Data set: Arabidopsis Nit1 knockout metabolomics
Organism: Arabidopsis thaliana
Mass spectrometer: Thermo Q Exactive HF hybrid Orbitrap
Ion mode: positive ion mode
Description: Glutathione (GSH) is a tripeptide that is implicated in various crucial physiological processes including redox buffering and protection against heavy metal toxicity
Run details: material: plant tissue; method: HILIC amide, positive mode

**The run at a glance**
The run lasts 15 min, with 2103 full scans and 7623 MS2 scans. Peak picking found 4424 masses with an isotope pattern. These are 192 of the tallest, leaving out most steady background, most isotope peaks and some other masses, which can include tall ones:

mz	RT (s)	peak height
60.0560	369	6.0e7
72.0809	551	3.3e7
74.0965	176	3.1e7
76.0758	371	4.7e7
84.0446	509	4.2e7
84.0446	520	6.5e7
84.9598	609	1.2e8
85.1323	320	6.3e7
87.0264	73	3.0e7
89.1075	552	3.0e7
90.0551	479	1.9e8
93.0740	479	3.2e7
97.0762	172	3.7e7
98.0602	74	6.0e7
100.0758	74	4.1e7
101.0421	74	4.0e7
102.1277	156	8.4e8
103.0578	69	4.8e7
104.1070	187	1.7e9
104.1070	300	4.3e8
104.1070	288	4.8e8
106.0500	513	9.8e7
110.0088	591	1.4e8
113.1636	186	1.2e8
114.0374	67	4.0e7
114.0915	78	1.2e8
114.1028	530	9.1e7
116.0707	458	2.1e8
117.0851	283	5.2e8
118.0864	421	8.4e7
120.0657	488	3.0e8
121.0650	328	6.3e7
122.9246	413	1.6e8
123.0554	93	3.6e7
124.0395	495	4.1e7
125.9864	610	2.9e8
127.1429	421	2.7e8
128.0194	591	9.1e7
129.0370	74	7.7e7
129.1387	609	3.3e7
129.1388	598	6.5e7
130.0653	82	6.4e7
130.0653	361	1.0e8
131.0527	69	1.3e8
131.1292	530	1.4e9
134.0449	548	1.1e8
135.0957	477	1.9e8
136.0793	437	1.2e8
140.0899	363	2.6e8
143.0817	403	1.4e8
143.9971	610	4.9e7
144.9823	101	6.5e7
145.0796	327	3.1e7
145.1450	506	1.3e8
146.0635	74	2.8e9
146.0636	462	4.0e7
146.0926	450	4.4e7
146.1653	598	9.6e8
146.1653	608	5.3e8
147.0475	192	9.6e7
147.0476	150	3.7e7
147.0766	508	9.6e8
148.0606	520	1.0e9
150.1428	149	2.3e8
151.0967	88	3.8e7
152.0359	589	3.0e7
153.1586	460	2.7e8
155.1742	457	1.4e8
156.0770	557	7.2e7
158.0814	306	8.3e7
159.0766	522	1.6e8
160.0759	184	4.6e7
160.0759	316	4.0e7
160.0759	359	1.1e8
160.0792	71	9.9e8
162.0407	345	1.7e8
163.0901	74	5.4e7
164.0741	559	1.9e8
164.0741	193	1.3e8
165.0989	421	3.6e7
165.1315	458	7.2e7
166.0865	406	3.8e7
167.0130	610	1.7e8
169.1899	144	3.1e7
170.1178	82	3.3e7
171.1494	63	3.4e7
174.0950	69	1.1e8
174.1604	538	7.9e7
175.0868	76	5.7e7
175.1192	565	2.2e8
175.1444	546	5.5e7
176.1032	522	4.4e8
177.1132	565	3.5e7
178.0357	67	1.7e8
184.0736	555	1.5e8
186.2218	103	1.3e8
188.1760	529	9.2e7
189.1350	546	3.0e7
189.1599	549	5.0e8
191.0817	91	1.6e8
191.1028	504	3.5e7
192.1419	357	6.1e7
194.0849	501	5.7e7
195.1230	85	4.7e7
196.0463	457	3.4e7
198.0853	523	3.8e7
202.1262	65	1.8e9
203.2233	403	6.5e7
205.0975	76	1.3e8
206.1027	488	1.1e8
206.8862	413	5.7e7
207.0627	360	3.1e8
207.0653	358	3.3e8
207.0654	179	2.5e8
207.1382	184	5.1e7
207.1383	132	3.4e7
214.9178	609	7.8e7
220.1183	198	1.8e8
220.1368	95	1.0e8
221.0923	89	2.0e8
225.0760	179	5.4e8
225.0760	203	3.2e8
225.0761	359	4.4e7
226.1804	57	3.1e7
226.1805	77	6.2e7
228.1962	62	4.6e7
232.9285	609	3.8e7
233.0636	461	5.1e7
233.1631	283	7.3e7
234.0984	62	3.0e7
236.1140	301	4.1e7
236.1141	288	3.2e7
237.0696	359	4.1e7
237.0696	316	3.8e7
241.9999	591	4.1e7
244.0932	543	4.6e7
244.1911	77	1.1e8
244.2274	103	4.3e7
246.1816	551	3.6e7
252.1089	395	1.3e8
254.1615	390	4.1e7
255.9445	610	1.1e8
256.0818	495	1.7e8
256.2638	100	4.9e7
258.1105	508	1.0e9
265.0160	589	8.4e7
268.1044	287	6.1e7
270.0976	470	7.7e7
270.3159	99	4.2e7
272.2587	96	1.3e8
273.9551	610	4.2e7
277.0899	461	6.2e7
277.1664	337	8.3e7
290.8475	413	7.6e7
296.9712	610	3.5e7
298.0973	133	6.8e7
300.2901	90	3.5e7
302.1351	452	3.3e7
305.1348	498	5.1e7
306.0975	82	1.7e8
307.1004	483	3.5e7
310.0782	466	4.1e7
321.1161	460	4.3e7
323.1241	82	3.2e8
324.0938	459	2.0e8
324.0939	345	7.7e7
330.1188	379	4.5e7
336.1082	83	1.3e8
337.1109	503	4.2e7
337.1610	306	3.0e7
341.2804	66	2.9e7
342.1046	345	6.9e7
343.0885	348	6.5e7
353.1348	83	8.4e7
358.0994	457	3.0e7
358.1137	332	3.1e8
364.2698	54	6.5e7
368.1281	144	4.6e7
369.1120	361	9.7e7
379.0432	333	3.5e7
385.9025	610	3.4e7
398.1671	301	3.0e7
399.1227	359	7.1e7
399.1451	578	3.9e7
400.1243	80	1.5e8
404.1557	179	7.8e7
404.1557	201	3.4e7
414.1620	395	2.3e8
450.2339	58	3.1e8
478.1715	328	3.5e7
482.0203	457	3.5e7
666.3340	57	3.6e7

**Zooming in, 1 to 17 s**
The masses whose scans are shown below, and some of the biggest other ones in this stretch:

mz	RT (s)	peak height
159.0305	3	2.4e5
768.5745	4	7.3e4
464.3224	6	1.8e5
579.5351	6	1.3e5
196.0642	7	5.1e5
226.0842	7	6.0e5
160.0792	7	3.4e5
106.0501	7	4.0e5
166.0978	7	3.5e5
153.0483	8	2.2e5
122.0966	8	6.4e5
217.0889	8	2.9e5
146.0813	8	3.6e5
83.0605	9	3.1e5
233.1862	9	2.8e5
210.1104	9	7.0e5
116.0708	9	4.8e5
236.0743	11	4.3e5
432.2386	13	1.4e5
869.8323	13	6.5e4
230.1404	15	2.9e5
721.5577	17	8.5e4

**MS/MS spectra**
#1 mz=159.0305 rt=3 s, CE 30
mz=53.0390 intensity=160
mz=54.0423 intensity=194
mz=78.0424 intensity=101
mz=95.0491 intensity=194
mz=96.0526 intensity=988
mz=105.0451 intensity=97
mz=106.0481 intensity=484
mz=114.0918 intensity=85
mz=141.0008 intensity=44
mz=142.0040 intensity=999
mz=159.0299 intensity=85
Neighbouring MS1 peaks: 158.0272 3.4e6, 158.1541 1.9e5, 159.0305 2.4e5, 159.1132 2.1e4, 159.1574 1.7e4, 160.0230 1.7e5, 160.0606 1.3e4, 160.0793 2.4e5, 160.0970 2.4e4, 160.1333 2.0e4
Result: Mass differences fit NH3 to 142.0040. Fragments with one fitting formula: 95.0491 C6H7O+, 53.0390 C4H5+.

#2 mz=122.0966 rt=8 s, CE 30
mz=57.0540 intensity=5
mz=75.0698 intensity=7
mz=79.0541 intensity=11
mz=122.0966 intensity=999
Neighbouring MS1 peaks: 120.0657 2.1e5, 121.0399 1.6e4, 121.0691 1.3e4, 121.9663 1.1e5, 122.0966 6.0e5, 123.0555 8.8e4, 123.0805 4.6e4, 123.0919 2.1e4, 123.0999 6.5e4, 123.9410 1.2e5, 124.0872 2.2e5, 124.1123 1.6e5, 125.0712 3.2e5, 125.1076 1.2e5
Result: Ion formula C8H12N+; adduct and structure open.

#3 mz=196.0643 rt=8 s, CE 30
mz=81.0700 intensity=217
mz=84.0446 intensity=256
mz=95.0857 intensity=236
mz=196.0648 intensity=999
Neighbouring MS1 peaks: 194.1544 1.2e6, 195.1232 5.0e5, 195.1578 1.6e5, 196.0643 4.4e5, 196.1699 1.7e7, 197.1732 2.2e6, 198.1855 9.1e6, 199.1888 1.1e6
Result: [M+H]+ of C6H13NO4S, probably MES, O=S(=O)(O)CCN1CCOCC1. A better scan would help confirm this. The spectrum may be mixed.
Peaks: 81.0700: C6H9+; 84.0446: C4H6NO+; 196.0648: C6H14NO4S+ precursor
Possible structures for C6H13NO4S [M+H]+ (probability): MES, O=S(=O)(O)CCN1CCOCC1 (88%); not listed (12%)

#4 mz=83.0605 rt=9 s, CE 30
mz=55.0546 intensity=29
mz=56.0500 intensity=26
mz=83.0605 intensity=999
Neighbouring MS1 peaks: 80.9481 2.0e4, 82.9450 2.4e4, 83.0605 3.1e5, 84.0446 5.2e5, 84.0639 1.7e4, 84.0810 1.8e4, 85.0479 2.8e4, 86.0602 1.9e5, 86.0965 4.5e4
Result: C4H7N2+; most likely C4H6N2 as [M+H]+. No structure assigned.

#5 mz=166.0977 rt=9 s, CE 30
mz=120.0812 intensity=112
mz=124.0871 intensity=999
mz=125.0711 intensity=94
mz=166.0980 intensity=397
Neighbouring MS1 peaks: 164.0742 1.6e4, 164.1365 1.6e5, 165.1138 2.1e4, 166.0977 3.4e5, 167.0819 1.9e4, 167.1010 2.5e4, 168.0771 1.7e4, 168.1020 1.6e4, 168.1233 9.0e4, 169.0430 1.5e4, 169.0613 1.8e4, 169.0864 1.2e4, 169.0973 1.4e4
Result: C8H12N3O+; most likely C8H11N3O as [M+H]+. No structure assigned.
Peaks: 124.0871: C6H10N3+; 125.0711: C6H9N2O+; 166.0980: C8H12N3O+ precursor

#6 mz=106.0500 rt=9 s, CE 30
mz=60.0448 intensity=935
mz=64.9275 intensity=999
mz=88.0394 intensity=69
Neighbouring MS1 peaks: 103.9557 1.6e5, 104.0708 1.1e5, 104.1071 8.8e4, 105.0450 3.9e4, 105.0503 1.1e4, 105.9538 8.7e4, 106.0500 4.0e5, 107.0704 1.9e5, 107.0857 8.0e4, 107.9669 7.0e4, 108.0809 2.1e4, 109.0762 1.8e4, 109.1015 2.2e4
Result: C3H8NO3+; most likely C3H7NO3 as [M+H]+. No structure assigned. Some main peaks are unassigned, so the spectrum may be mixed.

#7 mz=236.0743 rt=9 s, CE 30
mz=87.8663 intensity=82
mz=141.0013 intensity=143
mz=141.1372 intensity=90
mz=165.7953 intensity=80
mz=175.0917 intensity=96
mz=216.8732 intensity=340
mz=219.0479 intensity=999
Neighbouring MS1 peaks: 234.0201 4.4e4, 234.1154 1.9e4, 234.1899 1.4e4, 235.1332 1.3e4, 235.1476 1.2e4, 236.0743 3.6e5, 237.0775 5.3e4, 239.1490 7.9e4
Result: Tentative composition C12H14NO2S+.
Peaks: 141.0013: C6H5O2S+; 219.0479: C12H11O2S+

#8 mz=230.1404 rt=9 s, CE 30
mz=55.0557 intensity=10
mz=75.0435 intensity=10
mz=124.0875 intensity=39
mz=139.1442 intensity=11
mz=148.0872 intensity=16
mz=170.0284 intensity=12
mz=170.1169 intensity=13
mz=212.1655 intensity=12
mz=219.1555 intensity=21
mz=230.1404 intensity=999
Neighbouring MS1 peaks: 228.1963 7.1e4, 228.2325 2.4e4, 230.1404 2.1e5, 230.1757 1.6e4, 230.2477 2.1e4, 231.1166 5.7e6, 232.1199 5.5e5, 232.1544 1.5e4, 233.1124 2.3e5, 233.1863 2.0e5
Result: Tentative composition C12H16N5+. A better scan would help confirm this.

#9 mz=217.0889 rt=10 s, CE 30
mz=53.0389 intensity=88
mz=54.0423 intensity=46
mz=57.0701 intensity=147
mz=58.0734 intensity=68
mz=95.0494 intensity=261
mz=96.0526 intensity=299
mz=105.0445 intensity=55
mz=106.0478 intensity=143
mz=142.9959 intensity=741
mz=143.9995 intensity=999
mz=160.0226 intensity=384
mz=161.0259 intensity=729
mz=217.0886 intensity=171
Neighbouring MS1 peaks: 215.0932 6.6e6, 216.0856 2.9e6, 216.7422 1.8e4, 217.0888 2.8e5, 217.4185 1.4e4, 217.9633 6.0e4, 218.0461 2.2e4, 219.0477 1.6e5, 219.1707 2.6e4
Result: Reads as magnesium adduct ion (MgC4H16N3O4Na+).

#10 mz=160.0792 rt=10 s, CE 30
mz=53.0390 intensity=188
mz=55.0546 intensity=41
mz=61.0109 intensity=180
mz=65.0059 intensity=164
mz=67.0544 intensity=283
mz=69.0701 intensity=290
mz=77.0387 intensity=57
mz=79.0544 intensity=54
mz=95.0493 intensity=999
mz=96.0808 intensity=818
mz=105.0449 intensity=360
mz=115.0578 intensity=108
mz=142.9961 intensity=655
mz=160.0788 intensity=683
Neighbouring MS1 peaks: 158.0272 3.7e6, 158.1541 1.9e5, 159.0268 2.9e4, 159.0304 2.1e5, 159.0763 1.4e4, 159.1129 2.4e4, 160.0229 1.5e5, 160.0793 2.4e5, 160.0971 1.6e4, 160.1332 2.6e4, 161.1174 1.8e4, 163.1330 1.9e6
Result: [M+H]+ of C7H13NOS; a weak lead is 6-methylsulfinylhexanenitrile, C[S+]([O-])CCCCCC#N or something close to it.
Peaks: 53.0390: C4H5+; 55.0546: C4H7+; 61.0109: C2H5S+; 65.0059: CH5OS+; 67.0544: C5H7+; 69.0701: C5H9+; 77.0387: C6H5+; 79.0544: C6H7+; 95.0493: C6H7O+; 96.0808: C6H10N+; 115.0578: C6H11S+; 160.0788: C7H14NOS+ precursor
Possible structures for C7H13NOS [M+H]+ (probability): 6-methylsulfinylhexanenitrile, C[S+]([O-])CCCCCC#N (37%); 6-(methylthio)hexanenitrile oxide, CSCCCCCC#[N+][O-] (7%); not listed (56%)

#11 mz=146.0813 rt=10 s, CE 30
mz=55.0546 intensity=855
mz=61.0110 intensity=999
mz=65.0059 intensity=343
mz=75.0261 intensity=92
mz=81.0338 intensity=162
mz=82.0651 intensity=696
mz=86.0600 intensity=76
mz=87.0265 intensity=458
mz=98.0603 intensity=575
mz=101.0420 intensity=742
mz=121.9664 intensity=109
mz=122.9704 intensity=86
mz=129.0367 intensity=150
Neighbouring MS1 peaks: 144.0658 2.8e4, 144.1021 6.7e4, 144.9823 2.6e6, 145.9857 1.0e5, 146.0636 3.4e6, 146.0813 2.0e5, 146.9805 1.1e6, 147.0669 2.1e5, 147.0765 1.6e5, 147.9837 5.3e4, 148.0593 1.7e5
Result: Ion formula C6H12NO3+; adduct and structure open. The spectrum may be mixed.

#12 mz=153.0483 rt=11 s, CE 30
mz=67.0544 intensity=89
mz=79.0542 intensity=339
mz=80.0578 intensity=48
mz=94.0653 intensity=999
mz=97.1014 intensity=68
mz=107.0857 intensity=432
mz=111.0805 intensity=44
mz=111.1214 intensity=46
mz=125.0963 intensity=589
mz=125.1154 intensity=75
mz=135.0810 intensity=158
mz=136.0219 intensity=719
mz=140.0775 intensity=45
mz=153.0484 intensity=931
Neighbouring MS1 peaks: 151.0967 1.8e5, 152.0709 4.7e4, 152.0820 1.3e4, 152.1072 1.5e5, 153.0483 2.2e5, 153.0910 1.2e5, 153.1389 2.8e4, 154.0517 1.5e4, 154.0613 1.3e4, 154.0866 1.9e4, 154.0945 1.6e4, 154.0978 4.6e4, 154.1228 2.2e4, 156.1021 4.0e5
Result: [M+H]+ of C7H8N2S; best candidate, uncertain: 1-Phenyl-2-thiourea, NC(=S)Nc1ccccc1. Likely class: Benzene and substituted derivatives.
Peaks: 67.0544: C5H7+; 79.0542: C6H7+; 94.0653: C6H8N+; 136.0219: C7H6NS+; 153.0484: C7H9N2S+ precursor
Possible structures for C7H8N2S [M+H]+ (probability): 1-Phenyl-2-thiourea, NC(=S)Nc1ccccc1 (69%); not listed (31%)

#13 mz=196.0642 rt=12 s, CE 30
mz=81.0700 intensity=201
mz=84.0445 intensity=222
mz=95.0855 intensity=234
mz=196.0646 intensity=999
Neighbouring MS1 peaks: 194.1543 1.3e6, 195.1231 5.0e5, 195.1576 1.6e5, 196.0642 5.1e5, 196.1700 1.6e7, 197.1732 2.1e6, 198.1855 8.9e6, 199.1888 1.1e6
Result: Tentative composition C6H14NO4S+. A better scan would help confirm this. The spectrum may be mixed.
Peaks: 81.0700: C6H9+; 84.0445: C4H6NO+; 196.0646: C6H14NO4S+ precursor

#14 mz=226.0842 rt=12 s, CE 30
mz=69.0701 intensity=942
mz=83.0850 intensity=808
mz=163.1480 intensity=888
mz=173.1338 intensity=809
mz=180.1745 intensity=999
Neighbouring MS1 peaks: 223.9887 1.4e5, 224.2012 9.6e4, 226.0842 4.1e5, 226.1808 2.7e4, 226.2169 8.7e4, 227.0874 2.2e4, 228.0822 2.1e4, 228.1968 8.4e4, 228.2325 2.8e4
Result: Ion formula C9H17KNO3+; adduct and structure open. This ion alone may not settle the call.

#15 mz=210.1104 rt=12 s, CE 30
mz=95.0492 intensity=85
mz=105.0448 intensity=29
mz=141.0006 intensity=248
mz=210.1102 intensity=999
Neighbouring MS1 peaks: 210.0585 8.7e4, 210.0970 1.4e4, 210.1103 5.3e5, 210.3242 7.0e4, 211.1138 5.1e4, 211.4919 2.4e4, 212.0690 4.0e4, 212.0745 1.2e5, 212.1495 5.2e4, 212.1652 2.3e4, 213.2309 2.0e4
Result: Ion formula C9H17NNaO3+; adduct and structure open. This ion alone may not settle the call.

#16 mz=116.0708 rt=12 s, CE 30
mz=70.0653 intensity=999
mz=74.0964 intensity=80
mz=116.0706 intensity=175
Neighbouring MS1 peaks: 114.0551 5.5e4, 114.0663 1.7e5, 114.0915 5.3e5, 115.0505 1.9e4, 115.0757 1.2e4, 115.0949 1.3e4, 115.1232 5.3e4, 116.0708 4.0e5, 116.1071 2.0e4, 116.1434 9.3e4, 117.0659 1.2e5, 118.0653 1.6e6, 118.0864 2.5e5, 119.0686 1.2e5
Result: Likely Proline, O=C(O)C1CCCN1 or a close isomer (C5H9NO2, [M+H]+). Likely class: Carboxylic acids and derivatives.
Peaks: 70.0653: C4H8N+; 116.0706: C5H10NO2+ precursor
Possible structures for C5H9NO2 [M+H]+ (probability): Proline, O=C(O)C1CCCN1 (43%); 2-(prop-1-enylamino)acetic acid, CC=CNCC(=O)O (3%); not listed (54%)

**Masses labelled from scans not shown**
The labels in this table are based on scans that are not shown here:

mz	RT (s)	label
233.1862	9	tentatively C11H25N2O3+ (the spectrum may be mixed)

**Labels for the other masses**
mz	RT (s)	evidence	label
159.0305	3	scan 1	unassigned
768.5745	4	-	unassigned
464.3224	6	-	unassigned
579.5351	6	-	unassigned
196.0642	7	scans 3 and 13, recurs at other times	likely MES, C6H13NO4S [M+H]+ (the spectrum may be mixed), usually a lab contaminant (perhaps background, or a peak's tail)
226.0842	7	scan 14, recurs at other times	probably C9H17KNO3+ (perhaps background, or a peak's tail)
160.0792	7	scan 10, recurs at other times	tentatively 6-methylsulfinylhexanenitrile or an isomer, C7H13NOS [M+H]+ (perhaps background, or a peak's tail)
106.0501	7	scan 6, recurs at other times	probably C3H7NO3 [M+H]+ (the spectrum may be mixed) (perhaps background, or a peak's tail)
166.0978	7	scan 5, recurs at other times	probably C8H11N3O [M+H]+ (perhaps background, or a peak's tail)
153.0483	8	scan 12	tentatively 1-Phenyl-2-thiourea, C7H8N2S [M+H]+
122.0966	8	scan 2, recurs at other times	probably C8H12N+ (perhaps background, or a peak's tail)
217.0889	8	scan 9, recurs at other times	probably a magnesium adduct ion (perhaps background, or a peak's tail)
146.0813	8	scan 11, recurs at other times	probably C6H12NO3+ (the spectrum may be mixed) (perhaps background, or a peak's tail)
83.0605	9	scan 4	probably C4H6N2 [M+H]+
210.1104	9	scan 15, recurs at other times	probably C9H17NNaO3+ (perhaps background, or a peak's tail)
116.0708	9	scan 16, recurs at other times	likely Proline or an isomer, C5H9NO2 [M+H]+ (perhaps background, or a peak's tail)
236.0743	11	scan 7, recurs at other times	tentatively C12H14NO2S+ (perhaps background, or a peak's tail)
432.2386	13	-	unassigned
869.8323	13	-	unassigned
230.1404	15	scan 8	tentatively C12H16N5+
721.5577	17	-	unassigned